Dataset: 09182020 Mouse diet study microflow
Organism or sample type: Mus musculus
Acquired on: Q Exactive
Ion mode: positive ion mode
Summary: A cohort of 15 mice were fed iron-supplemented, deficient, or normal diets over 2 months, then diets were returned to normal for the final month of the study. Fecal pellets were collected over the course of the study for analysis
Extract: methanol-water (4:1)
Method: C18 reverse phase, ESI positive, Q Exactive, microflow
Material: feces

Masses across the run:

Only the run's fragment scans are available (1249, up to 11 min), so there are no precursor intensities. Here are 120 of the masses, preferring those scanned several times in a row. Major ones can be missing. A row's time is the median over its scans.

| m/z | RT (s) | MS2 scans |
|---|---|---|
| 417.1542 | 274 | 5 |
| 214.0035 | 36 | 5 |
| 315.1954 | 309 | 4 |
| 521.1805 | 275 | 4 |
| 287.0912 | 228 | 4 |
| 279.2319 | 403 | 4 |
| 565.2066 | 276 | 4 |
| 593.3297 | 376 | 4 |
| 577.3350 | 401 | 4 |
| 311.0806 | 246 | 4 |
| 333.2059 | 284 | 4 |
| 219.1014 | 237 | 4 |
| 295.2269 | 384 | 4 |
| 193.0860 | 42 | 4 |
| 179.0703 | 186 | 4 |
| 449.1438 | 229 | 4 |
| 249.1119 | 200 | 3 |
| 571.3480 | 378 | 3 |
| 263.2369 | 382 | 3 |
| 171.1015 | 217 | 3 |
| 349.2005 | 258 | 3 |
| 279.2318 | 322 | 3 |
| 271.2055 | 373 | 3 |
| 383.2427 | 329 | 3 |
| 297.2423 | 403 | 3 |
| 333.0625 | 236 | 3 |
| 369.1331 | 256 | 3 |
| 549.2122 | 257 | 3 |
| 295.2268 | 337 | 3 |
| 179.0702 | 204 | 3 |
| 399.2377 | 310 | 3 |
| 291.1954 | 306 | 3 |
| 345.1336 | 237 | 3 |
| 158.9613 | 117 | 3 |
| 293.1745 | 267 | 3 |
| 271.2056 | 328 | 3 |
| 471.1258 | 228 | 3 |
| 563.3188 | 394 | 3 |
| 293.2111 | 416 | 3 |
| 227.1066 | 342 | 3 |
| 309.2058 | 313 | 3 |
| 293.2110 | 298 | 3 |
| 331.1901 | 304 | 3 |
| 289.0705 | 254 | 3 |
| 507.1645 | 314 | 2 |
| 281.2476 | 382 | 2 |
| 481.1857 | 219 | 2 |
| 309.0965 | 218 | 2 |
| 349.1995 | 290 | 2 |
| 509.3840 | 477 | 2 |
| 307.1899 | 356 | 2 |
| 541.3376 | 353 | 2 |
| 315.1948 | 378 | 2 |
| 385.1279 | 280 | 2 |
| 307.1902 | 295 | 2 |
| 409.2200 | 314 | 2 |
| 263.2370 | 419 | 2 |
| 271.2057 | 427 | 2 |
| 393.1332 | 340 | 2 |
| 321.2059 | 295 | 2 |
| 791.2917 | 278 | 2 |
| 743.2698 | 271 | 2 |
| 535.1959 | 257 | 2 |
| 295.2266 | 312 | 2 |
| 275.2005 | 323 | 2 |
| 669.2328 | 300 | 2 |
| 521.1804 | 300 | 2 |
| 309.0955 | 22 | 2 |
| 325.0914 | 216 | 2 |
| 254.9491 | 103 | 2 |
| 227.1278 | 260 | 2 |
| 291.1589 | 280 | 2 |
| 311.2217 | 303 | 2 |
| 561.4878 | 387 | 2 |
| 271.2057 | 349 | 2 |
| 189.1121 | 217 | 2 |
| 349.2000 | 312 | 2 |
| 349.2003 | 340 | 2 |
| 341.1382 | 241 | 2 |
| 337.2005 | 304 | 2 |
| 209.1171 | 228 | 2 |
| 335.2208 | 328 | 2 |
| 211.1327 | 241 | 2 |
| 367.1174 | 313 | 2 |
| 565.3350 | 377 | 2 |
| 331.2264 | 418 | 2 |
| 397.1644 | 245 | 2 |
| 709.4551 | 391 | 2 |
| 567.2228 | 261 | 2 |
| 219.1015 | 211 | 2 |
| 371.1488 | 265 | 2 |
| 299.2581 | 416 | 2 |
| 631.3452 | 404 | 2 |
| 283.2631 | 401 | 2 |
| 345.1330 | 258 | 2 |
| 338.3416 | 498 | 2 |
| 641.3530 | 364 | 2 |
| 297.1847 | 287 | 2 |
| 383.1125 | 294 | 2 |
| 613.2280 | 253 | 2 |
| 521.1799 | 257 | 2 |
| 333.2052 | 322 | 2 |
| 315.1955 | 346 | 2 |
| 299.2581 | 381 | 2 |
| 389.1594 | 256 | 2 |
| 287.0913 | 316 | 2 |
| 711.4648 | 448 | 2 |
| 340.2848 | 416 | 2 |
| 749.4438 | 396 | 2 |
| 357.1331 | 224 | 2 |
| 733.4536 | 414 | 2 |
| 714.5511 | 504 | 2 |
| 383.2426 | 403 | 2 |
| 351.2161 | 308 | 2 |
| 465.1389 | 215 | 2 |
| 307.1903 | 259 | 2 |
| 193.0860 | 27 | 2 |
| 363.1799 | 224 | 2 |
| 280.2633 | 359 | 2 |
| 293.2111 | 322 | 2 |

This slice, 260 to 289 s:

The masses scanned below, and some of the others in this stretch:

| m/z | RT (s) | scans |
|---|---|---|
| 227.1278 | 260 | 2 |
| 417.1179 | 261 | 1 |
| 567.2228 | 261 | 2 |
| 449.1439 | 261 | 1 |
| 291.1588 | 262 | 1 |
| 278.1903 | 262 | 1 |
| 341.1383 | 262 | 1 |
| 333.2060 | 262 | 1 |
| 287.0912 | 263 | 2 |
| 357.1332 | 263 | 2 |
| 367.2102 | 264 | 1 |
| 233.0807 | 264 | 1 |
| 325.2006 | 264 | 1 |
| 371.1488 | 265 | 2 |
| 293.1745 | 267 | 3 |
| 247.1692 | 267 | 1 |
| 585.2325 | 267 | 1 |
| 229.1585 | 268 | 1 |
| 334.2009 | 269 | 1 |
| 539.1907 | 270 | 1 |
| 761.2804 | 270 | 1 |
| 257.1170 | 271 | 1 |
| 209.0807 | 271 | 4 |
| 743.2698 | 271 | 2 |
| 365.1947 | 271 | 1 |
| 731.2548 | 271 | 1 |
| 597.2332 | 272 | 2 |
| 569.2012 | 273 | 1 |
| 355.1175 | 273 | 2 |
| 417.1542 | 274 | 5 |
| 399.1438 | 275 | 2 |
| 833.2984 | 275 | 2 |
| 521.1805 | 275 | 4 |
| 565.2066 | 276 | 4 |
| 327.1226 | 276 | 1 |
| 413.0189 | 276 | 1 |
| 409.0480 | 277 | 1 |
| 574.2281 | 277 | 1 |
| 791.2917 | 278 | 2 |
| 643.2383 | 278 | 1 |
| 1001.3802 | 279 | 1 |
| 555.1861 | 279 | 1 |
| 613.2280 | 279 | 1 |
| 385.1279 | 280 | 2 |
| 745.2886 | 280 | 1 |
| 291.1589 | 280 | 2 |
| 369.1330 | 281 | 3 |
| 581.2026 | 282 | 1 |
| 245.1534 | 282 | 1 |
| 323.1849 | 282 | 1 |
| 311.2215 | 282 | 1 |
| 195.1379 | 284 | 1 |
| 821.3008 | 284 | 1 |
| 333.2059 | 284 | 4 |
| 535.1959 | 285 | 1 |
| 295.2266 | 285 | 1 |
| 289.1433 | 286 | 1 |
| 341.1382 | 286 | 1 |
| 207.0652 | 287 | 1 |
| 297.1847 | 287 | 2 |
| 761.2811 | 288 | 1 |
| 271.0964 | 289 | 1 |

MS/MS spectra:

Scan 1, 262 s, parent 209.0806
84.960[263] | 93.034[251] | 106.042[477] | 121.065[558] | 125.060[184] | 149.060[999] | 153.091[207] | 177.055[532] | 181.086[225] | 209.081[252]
The ion is C11H13O4+.
Fragment ions: 209.081: C11H13O4+ (precursor); 181.086: C10H13O3+ (loss of CO); 177.055: C10H9O3+ (loss of CH4O); 153.091: C9H13O2+ (loss of C2O2); 149.060: C9H9O2+ (loss of C2H4O2); 125.060: C7H9O2+ (loss of C4H4O2); 121.065: C8H9O+ (loss of C3H4O3); 106.042: C7H6O+•; 93.034: C6H5O+

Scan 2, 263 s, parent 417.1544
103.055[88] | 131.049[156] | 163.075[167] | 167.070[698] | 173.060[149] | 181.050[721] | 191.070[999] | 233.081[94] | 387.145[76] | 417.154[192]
The ion is C22H25O8+. Class: Furanoid lignans.
Fragment ions: 417.154: C22H25O8+ (precursor); 387.145: C21H23O7+ (loss of CH2O); 233.081: C13H13O4+; 191.070: C11H11O3+; 181.050: C9H9O4+; 173.060: C11H9O2+; 167.070: C9H11O3+; 163.075: C10H11O2+; 131.049: C9H7O+; 103.055: C8H7+

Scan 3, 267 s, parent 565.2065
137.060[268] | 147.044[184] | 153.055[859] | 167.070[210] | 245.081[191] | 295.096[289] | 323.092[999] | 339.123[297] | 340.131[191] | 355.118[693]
Likely formula C31H32O10 ([M+H]+, ion C31H33O10+).
Fragment ions: 355.118: C20H19O6+; 340.131: C20H20O5+•; 339.123: C20H19O5+; 323.092: C19H15O5+; 295.096: C18H15O4+; 245.081: C14H13O4+; 167.070: C9H11O3+; 153.055: C8H9O3+; 147.044: C9H7O2+; 137.060: C8H9O2+

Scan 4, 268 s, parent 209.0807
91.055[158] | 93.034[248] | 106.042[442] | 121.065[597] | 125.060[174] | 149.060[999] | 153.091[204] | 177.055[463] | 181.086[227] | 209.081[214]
The ion is C11H13O4+.
Fragment ions: 209.081: C11H13O4+ (precursor); 181.086: C10H13O3+ (loss of CO); 177.055: C10H9O3+ (loss of CH4O); 153.091: C9H13O2+ (loss of C2O2); 149.060: C9H9O2+ (loss of C2H4O2); 125.060: C7H9O2+ (loss of C4H4O2); 121.065: C8H9O+ (loss of C3H4O3); 106.042: C7H6O+•; 93.034: C6H5O+; 91.055: C7H7+

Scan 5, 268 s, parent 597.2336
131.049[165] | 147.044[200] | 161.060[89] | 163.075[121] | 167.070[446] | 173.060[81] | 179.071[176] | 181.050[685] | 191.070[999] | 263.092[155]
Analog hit: HDPP-syringaresinol | COc1cc(C(=O)C(CO)Oc2c(OC)cc(C3OCC4C(c5cc(OC)c(O)c(OC)c5)OCC34)cc2OC)cc(OC)c1O | [M+H]+ | delta -46.0055 | -CH2O2. That gives C32H36O11 ([M+H]+). The scaffold is a hypothesis.
Fragment ions: 263.092: C14H15O5+; 191.070: C11H11O3+; 181.050: C9H9O4+; 179.071: C10H11O3+; 173.060: C11H9O2+; 167.070: C9H11O3+; 163.075: C10H11O2+; 161.060: C10H9O2+; 131.049: C9H7O+

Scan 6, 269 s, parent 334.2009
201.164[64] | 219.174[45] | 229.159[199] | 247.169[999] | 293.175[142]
The ion is C19H28NO4+. Another ion of the same compound would help confirm this.
Fragment ions: 293.175: C17H25O4+ (loss of C2H3N); 247.169: C16H23O2+ (loss of C3H5NO2); 229.159: C16H21O+; 219.174: C15H23O+; 201.164: C15H21+

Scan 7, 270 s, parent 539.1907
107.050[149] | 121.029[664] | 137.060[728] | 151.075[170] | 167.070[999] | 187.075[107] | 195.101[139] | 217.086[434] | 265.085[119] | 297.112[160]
Likely formula C29H30O10 ([M+H]+, ion C29H31O10+).
Fragment ions: 297.112: C18H17O4+; 217.086: C13H13O3+; 195.101: C11H15O3+; 187.075: C12H11O2+; 167.070: C9H11O3+; 151.075: C9H11O2+; 137.060: C8H9O2+; 121.029: C7H5O2+; 107.050: C7H7O+

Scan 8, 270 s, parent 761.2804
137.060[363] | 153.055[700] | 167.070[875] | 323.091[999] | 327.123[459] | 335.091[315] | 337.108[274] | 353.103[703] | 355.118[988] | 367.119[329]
Likely formula C41H44O14 ([M+H]+, ion C41H45O14+).
Fragment ions: 367.119: C21H19O6+; 355.118: C20H19O6+; 353.103: C20H17O6+; 337.108: C20H17O5+; 335.091: C20H15O5+; 327.123: C19H19O5+; 323.091: C19H15O5+; 167.070: C9H11O3+; 153.055: C8H9O3+; 137.060: C8H9O2+

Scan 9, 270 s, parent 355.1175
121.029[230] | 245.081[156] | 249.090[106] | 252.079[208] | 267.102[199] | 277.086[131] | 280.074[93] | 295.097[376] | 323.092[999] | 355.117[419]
The ion is C20H19O6+.
Fragment ions: 355.117: C20H19O6+ (precursor); 323.092: C19H15O5+ (loss of CH4O); 295.097: C18H15O4+ (loss of C2H4O2); 277.086: C18H13O3+ (loss of C2H6O3); 267.102: C17H15O3+ (loss of C3H4O3); 252.079: C16H12O3+•; 245.081: C14H13O4+; 121.029: C7H5O2+

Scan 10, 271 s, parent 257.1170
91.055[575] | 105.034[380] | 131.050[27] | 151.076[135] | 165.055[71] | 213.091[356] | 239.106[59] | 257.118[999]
The ion is C16H17O3+.
Fragment ions: 257.118: C16H17O3+ (precursor); 213.091: C14H13O2+ (loss of C2H4O); 165.055: C9H9O3+ (loss of C7H8); 151.076: C9H11O2+; 131.050: C9H7O+; 105.034: C7H5O+; 91.055: C7H7+

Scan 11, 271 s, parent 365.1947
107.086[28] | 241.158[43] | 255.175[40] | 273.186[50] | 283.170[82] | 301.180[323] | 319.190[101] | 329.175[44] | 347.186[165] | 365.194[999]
Losses from the precursor: 2 H2O to 329.175, CH2O2 to 319.190, CH2O2 + H2O to 301.180. Fragments with one fitting formula: 107.086 C8H11+.

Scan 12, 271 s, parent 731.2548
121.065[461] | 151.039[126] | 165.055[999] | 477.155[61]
Tentative composition C36H43O16+.
Fragment ions: 477.155: C27H25O8+; 165.055: C9H9O3+; 151.039: C8H7O3+; 121.065: C8H9O+

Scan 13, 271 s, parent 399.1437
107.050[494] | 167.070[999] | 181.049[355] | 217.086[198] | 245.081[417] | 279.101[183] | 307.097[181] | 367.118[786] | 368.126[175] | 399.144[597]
The ion is C22H23O7+.
Chance of each structure: COc1cc(C=C2C(=O)OCC2Cc2cc(OC)c(O)c(OC)c2)cc(OC)c1O as [M+H-H2O]+ (in silico), p=0.08; Ciwujiatone, COc1cc(C(=O)C2COC(c3cc(OC)c(O)c(OC)c3)C2CO)cc(OC)c1O as [M+H-2H2O]+, p=0.07; something else, p=0.85
Fragment ions: 399.144: C22H23O7+ (precursor); 368.126: C21H20O6+•; 367.118: C21H19O6+ (loss of CH4O); 307.097: C19H15O4+ (loss of C3H8O3); 245.081: C14H13O4+; 217.086: C13H13O3+; 181.049: C9H9O4+; 167.070: C9H11O3+; 107.050: C7H7O+

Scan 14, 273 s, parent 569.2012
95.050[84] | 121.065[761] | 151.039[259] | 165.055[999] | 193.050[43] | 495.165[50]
Tentative composition C30H33O11+.
Fragment ions: 495.165: C27H27O9+ (loss of C3H6O2); 193.050: C10H9O4+; 165.055: C9H9O3+; 151.039: C8H7O3+; 121.065: C8H9O+; 95.050: C6H7O+

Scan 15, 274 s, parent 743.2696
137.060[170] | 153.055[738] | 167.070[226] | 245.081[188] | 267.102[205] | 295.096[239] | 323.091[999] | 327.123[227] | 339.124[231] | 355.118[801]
Appears at about the same time as scan 8, and together they fit one molecule, C41H44O14, as [M+H]+ there and [M+H-H2O]+ here. So this ion is probably C41H43O13+.
Fragment ions: 355.118: C20H19O6+; 339.124: C20H19O5+; 327.123: C19H19O5+; 323.091: C19H15O5+; 295.096: C18H15O4+; 267.102: C17H15O3+; 245.081: C14H13O4+; 167.070: C9H11O3+; 153.055: C8H9O3+; 137.060: C8H9O2+

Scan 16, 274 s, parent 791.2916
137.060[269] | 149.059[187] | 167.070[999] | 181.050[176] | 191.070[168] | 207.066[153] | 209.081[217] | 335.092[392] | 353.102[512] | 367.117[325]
The ion is C42H47O15+.
Fragment ions: 353.102: C20H17O6+; 335.092: C20H15O5+; 209.081: C11H13O4+; 207.066: C11H11O4+; 191.070: C11H11O3+; 181.050: C9H9O4+; 167.070: C9H11O3+; 149.059: C9H9O2+; 137.060: C8H9O2+

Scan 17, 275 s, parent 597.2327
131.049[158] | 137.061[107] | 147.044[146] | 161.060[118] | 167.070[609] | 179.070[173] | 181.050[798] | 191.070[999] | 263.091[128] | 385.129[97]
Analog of HDPP-syringaresinol (COc1cc(C(=O)C(CO)Oc2c(OC)cc(C3OCC4C(c5cc(OC)c(O)c(OC)c5)OCC34)cc2OC)cc(OC)c1O); mass difference -46.0055, -CH2O2. Ion C32H37O11+, neutral C32H36O11. The link is tentative.
Fragment ions: 385.129: C21H21O7+; 191.070: C11H11O3+; 181.050: C9H9O4+; 179.070: C10H11O3+; 167.070: C9H11O3+; 161.060: C10H9O2+; 137.061: C8H9O2+; 131.049: C9H7O+

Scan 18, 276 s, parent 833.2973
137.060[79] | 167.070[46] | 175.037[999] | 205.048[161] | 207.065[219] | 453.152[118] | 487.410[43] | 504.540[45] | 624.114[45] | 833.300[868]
Likely formula C42H50O16 ([M+Na]+, ion C42H50NaO16+).
Chance of each structure for C42H50O16 [M+Na]+: COc1cc(C(O)C(CO)Oc2c(OC)cc(C3OCC4C(c5cc(OC)c(OC(CO)C(O)c6ccc(O)c(OC)c6)c(OC)c5)OCC34)cc2OC)ccc1O, p=0.22; COc1cc(C(O)C(CO)Oc2ccc(C(O)C(CO)Oc3c(OC)cc(C4OCC5C(c6cc(OC)c(O)c(OC)c6)OCC45)cc3OC)cc2OC)ccc1O, p=0.06; COc1cc(C(O)C(CO)Oc2c(OC)cc(C(O)C(CO)Oc3c(OC)cc(C4Oc5c(OC)cc(C=CCO)cc5C4CO)cc3OC)cc2OC)ccc1O, p=0.05; COc1cc(C(O)C(CO)Oc2c(OC)cc(C3OCC4C(c5cc(OC)c(OC(CO)C(O)c6cccc(O)c6OC)c(OC)c5)OCC34)cc2OC)ccc1O, p=0.04; something else, p=0.63
Fragment ions: 833.300: C42H50NaO16+ (precursor); 453.152: C23H26NaO8+; 207.065: C11H11O4+; 205.048: C9H10NaO4+; 175.037: C8H8NaO3+; 167.070: C9H11O3+; 137.060: C8H9O2+

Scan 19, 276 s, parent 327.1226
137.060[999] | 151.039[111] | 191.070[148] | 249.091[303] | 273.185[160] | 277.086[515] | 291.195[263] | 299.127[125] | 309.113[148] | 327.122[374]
The ion is C19H19O5+.
Fragment ions: 327.122: C19H19O5+ (precursor); 309.113: C19H17O4+ (loss of H2O); 277.086: C18H13O3+; 249.091: C17H13O2+ (loss of C2H6O3); 191.070: C11H11O3+; 151.039: C8H7O3+; 137.060: C8H9O2+

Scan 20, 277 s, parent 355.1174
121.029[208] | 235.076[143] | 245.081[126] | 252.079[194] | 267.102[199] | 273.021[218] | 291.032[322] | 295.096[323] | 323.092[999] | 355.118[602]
Likely formula C20H18O6 ([M+H]+, ion C20H19O6+).
Chance of each structure for C20H18O6 [M+H]+: 3-Hydroxyterphenyllin, COc1cc(-c2ccc(O)cc2)c(OC)c(O)c1-c1ccc(O)c(O)c1, p=0.18; COC1=C(c2ccc(O)cc2)C2(CO2)C(OC)(c2ccc(O)cc2)C1=O, p=0.11; something else, p=0.71
Fragment ions: 355.118: C20H19O6+ (precursor); 323.092: C19H15O5+ (loss of CH4O); 295.096: C18H15O4+ (loss of C2H4O2); 267.102: C17H15O3+ (loss of C3H4O3); 252.079: C16H12O3+•; 245.081: C14H13O4+; 235.076: C16H11O2+; 121.029: C7H5O2+

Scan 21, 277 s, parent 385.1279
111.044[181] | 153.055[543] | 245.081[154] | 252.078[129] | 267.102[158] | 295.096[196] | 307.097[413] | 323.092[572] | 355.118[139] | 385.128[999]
The ion is C21H21O7+.
Fragment ions: 385.128: C21H21O7+ (precursor); 355.118: C20H19O6+ (loss of CH2O); 323.092: C19H15O5+ (loss of C2H6O2); 307.097: C19H15O4+ (loss of C2H6O3); 295.096: C18H15O4+ (loss of C3H6O3); 267.102: C17H15O3+; 252.078: C16H12O3+•; 245.081: C14H13O4+; 153.055: C8H9O3+; 111.044: C6H7O2+

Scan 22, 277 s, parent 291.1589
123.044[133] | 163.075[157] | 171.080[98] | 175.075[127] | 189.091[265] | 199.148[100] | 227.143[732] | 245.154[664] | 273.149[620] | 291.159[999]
Likely formula C17H22O4 ([M+H]+, ion C17H23O4+).
Chance of each structure for C17H22O4 [M+H]+: CC1(C(=O)O)CCCC2(C)C3CCC(=O)C=C3C(=O)CC12, p=0.37; something else, p=0.63
Fragment ions: 291.159: C17H23O4+ (precursor); 273.149: C17H21O3+ (loss of H2O); 245.154: C16H21O2+ (loss of CH2O2); 227.143: C16H19O+ (loss of CH2O2 + H2O); 199.148: C15H19+ (loss of C2H4O4); 189.091: C12H13O2+; 175.075: C11H11O2+; 171.080: C12H11O+; 163.075: C10H11O2+; 123.044: C7H7O2+

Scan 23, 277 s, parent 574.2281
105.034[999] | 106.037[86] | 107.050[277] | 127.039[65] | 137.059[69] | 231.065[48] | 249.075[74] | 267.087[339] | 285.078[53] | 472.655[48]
Likely formula C29H32O11 ([M+NH4]+, ion C29H36NO11+).
Fragment ions: 267.087: C13H15O6+; 231.065: C13H11O4+; 137.059: C8H9O2+; 127.039: C6H7O3+; 107.050: C7H7O+; 105.034: C7H5O+

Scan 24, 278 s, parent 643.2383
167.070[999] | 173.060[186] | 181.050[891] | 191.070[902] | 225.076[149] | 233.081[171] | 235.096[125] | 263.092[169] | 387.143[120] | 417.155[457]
Likely formula C33H38O13 ([M+H]+, ion C33H39O13+). Class: Furanoid lignans.
Fragment ions: 417.155: C22H25O8+; 263.092: C14H15O5+; 235.096: C13H15O4+; 233.081: C13H13O4+; 225.076: C11H13O5+; 191.070: C11H11O3+; 181.050: C9H9O4+; 173.060: C11H9O2+; 167.070: C9H11O3+

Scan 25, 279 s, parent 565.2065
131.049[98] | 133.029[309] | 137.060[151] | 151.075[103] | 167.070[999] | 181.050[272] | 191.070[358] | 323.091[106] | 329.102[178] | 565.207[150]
The ion is C31H33O10+.
Fragment ions: 565.207: C31H33O10+ (precursor); 329.102: C18H17O6+; 323.091: C19H15O5+; 191.070: C11H11O3+; 181.050: C9H9O4+; 167.070: C9H11O3+; 151.075: C9H11O2+; 137.060: C8H9O2+; 133.029: C8H5O2+; 131.049: C9H7O+

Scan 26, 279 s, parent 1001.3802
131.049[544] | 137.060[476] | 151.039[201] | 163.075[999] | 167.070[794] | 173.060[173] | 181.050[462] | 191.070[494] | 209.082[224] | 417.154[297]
Fragments with one fitting formula: 151.039 C8H7O3+, 137.060 C8H9O2+.

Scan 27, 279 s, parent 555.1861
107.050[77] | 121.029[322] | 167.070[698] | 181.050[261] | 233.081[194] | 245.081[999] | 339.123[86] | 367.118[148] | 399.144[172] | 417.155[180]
Likely formula C29H30O11 ([M+H]+, ion C29H31O11+).
Fragment ions: 417.155: C22H25O8+; 399.144: C22H23O7+; 367.118: C21H19O6+; 339.123: C20H19O5+; 245.081: C14H13O4+; 233.081: C13H13O4+; 181.050: C9H9O4+; 167.070: C9H11O3+; 121.029: C7H5O2+; 107.050: C7H7O+

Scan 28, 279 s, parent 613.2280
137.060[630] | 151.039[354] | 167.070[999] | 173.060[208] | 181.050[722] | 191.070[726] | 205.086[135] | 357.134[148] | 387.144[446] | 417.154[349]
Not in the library, but it fragments like HDPP-syringaresinol (COc1cc(C(=O)C(CO)Oc2c(OC)cc(C3OCC4C(c5cc(OC)c(O)c(OC)c5)OCC34)cc2OC)cc(OC)c1O) offset by -30.0106 = -CH2O. So [M+H]+ of C32H36O12. The link is tentative.
Fragment ions: 417.154: C22H25O8+; 387.144: C21H23O7+; 357.134: C20H21O6+; 205.086: C12H13O3+; 191.070: C11H11O3+; 181.050: C9H9O4+; 173.060: C11H9O2+; 167.070: C9H11O3+; 151.039: C8H7O3+; 137.060: C8H9O2+

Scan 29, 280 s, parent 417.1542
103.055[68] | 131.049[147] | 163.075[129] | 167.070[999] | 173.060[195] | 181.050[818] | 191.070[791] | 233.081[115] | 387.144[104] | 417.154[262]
The ion is C22H25O8+. Class: Furanoid lignans.
Fragment ions: 417.154: C22H25O8+ (precursor); 387.144: C21H23O7+ (loss of CH2O); 233.081: C13H13O4+; 191.070: C11H11O3+; 181.050: C9H9O4+; 173.060: C11H9O2+; 167.070: C9H11O3+; 163.075: C10H11O2+; 131.049: C9H7O+; 103.055: C8H7+

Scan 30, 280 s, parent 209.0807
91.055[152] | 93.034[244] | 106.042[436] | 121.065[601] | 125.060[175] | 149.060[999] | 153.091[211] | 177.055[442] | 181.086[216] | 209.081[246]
The ion is C11H13O4+.
Fragment ions: 209.081: C11H13O4+ (precursor); 181.086: C10H13O3+ (loss of CO); 177.055: C10H9O3+ (loss of CH4O); 153.091: C9H13O2+ (loss of C2O2); 149.060: C9H9O2+ (loss of C2H4O2); 125.060: C7H9O2+ (loss of C4H4O2); 121.065: C8H9O+ (loss of C3H4O3); 106.042: C7H6O+•; 93.034: C6H5O+; 91.055: C7H7+

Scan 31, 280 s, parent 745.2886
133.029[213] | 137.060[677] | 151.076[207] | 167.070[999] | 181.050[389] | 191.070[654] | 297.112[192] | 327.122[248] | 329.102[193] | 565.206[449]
Fragments with one fitting formula: 151.076 C9H11O2+.

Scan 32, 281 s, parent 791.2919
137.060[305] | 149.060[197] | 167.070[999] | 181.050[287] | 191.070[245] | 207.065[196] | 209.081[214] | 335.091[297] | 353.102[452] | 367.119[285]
The ion is C42H47O15+.
Fragment ions: 367.119: C21H19O6+; 353.102: C20H17O6+; 335.091: C20H15O5+; 209.081: C11H13O4+; 207.065: C11H11O4+; 191.070: C11H11O3+; 181.050: C9H9O4+; 167.070: C9H11O3+; 149.060: C9H9O2+; 137.060: C8H9O2+

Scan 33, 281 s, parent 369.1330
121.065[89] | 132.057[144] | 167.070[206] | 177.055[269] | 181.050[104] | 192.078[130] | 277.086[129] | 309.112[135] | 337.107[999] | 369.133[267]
The ion is C21H21O6+.
Fragment ions: 369.133: C21H21O6+ (precursor); 337.107: C20H17O5+ (loss of CH4O); 277.086: C18H13O3+ (loss of C3H8O3); 192.078: C11H12O3+•; 181.050: C9H9O4+; 177.055: C10H9O3+; 167.070: C9H11O3+; 132.057: C9H8O+•; 121.065: C8H9O+

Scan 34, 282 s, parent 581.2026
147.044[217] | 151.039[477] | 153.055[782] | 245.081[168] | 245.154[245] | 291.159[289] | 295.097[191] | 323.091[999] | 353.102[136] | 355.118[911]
Tentative composition C31H33O11+.
Fragment ions: 355.118: C20H19O6+; 353.102: C20H17O6+; 323.091: C19H15O5+; 295.097: C18H15O4+; 291.159: C17H23O4+; 245.154: C16H21O2+; 245.081: C14H13O4+; 153.055: C8H9O3+; 151.039: C8H7O3+; 147.044: C9H7O2+

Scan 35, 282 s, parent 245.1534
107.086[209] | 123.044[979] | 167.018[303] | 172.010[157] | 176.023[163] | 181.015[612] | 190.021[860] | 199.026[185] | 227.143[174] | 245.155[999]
Tentative composition C16H21O2+.

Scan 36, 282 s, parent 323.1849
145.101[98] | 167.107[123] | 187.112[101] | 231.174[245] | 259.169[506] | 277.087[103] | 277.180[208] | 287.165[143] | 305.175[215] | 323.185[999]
Likely formula C18H26O5 ([M+H]+, ion C18H27O5+).
Fragment ions: 323.185: C18H27O5+ (precursor); 305.175: C18H25O4+ (loss of H2O); 287.165: C18H23O3+ (loss of 2 H2O); 277.180: C17H25O3+ (loss of CH2O2); 259.169: C17H23O2+ (loss of CH2O2 + H2O); 231.174: C16H23O+ (loss of C2H4O4); 187.112: C13H15O+; 167.107: C10H15O2+; 145.101: C11H13+

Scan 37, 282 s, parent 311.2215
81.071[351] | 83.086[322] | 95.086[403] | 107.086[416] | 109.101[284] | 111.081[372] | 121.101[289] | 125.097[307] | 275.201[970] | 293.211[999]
The ion is C18H31O4+. Class: Fatty Acyls.
Fragment ions: 293.211: C18H29O3+ (loss of H2O); 275.201: C18H27O2+ (loss of 2 H2O); 125.097: C8H13O+; 121.101: C9H13+; 111.081: C7H11O+; 109.101: C8H13+; 107.086: C8H11+; 95.086: C7H11+; 83.086: C6H11+; 81.071: C6H9+

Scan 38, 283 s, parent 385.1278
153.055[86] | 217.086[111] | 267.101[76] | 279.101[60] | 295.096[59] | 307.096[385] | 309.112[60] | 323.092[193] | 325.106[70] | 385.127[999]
The ion is C21H21O7+.
Fragment ions: 385.127: C21H21O7+ (precursor); 323.092: C19H15O5+ (loss of C2H6O2); 309.112: C19H17O4+ (loss of C2H4O3); 307.096: C19H15O4+ (loss of C2H6O3); 279.101: C18H15O3+; 267.101: C17H15O3+; 217.086: C13H13O3+; 153.055: C8H9O3+

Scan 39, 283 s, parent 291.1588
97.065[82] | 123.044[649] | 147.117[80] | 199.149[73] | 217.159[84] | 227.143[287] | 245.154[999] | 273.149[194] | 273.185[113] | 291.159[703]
The ion is C17H23O4+.
Fragment ions: 291.159: C17H23O4+ (precursor); 273.149: C17H21O3+ (loss of H2O); 245.154: C16H21O2+ (loss of CH2O2); 227.143: C16H19O+ (loss of CH2O2 + H2O); 217.159: C15H21O+ (loss of C2H2O3); 199.149: C15H19+ (loss of C2H4O4); 147.117: C11H15+; 123.044: C7H7O2+; 97.065: C6H9O+

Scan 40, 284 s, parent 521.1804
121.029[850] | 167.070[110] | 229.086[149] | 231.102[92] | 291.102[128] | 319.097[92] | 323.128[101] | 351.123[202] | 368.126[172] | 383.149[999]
Likely formula C29H28O9 ([M+H]+, ion C29H29O9+).
Fragment ions: 383.149: C22H23O6+; 368.126: C21H20O6+•; 351.123: C21H19O5+; 323.128: C20H19O4+; 319.097: C20H15O4+; 291.102: C19H15O3+; 231.102: C14H15O3+; 229.086: C14H13O3+; 167.070: C9H11O3+; 121.029: C7H5O2+

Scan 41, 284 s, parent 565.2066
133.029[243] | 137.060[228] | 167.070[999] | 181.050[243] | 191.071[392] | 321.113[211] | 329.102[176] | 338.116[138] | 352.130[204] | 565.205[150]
The ion is C31H33O10+.
Fragment ions: 565.205: C31H33O10+ (precursor); 352.130: C21H20O5+•; 338.116: C20H18O5+•; 329.102: C18H17O6+; 321.113: C20H17O4+; 191.071: C11H11O3+; 181.050: C9H9O4+; 167.070: C9H11O3+; 137.060: C8H9O2+; 133.029: C8H5O2+

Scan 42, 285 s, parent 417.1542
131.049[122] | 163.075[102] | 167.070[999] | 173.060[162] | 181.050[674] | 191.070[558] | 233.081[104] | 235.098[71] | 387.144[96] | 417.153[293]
The ion is C22H25O8+. Class: Furanoid lignans.
Fragment ions: 417.153: C22H25O8+ (precursor); 387.144: C21H23O7+ (loss of CH2O); 235.098: C13H15O4+; 233.081: C13H13O4+; 191.070: C11H11O3+; 181.050: C9H9O4+; 173.060: C11H9O2+; 167.070: C9H11O3+; 163.075: C10H11O2+; 131.049: C9H7O+

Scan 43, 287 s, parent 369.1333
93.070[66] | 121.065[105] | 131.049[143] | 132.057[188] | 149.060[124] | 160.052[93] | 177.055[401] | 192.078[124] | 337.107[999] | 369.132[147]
The ion is C21H21O6+.
Fragment ions: 369.132: C21H21O6+ (precursor); 337.107: C20H17O5+ (loss of CH4O); 192.078: C11H12O3+•; 177.055: C10H9O3+; 149.060: C9H9O2+; 132.057: C9H8O+•; 131.049: C9H7O+; 121.065: C8H9O+; 93.070: C7H9+

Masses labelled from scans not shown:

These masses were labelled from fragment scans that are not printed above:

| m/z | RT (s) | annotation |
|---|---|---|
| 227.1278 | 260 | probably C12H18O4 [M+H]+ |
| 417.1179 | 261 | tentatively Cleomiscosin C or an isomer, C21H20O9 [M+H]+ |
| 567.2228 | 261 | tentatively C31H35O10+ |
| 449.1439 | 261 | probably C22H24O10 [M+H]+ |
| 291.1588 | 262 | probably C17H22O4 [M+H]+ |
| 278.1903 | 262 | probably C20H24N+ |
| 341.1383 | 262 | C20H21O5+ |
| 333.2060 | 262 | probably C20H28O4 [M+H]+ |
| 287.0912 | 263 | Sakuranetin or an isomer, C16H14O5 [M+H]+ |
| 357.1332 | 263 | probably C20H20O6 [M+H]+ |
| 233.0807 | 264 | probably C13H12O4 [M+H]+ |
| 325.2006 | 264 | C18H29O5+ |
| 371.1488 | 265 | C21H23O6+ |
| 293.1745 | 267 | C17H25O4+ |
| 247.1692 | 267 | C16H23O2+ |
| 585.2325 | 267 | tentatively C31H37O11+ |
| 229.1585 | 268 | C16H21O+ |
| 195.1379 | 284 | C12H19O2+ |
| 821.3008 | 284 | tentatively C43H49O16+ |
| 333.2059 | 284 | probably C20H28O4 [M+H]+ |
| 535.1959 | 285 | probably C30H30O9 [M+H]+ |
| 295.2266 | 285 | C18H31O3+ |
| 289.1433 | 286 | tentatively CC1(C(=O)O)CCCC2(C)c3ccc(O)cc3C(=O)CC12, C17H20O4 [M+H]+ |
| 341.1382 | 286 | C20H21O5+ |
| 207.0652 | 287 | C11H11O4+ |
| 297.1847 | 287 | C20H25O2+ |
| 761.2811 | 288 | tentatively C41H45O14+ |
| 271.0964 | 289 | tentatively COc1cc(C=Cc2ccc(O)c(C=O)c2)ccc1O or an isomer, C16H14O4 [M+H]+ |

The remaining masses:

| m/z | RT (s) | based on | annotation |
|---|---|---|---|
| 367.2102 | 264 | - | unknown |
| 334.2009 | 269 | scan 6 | probably C19H28NO4+ |
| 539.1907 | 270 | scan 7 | probably C29H30O10 [M+H]+ |
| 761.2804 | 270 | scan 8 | probably C41H44O14 [M+H]+ |
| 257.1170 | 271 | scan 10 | C16H17O3+ |
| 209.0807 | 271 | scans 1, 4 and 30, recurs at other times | C11H13O4+ (perhaps background, or a peak's tail) |
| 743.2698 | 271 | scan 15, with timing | probably [M+H-H2O]+ of the molecule that gives 761.2804 (C41H44O14) |
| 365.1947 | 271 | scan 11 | unknown |
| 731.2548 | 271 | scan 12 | tentatively C36H43O16+ |
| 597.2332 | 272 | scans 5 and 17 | probably C32H36O11 [M+H]+ |
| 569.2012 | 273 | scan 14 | tentatively C30H33O11+ |
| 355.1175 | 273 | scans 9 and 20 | probably C20H18O6 [M+H]+ |
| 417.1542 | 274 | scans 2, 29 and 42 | C22H25O8+ |
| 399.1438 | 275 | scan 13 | C22H23O7+ |
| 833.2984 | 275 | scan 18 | probably C42H50O16 [M+Na]+ |
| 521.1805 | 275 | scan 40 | probably C29H28O9 [M+H]+ |
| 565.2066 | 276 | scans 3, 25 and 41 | probably C31H32O10 [M+H]+ |
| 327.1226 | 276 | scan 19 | C19H19O5+ |
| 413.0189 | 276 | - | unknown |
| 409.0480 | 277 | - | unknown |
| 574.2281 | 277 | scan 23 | probably C29H32O11 [M+NH4]+ |
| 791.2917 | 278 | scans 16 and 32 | C42H47O15+ |
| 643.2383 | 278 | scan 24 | probably C33H38O13 [M+H]+ |
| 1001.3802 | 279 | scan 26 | unknown |
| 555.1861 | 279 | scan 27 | probably C29H30O11 [M+H]+ |
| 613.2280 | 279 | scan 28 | probably C32H36O12 [M+H]+ |
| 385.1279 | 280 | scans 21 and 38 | C21H21O7+ |
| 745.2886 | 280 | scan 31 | unknown |
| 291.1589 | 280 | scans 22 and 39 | probably C17H22O4 [M+H]+ |
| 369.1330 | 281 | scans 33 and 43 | C21H21O6+ |
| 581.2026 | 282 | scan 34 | tentatively C31H33O11+ |
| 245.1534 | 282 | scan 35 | tentatively C16H21O2+ |
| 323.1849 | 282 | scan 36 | probably C18H26O5 [M+H]+ |
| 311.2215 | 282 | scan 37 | C18H31O4+ |

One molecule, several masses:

- At 270 s, 2 masses probably come from one molecule, C41H44O14: 761.2804 [M+H]+ and 743.2698 [M+H-H2O]+.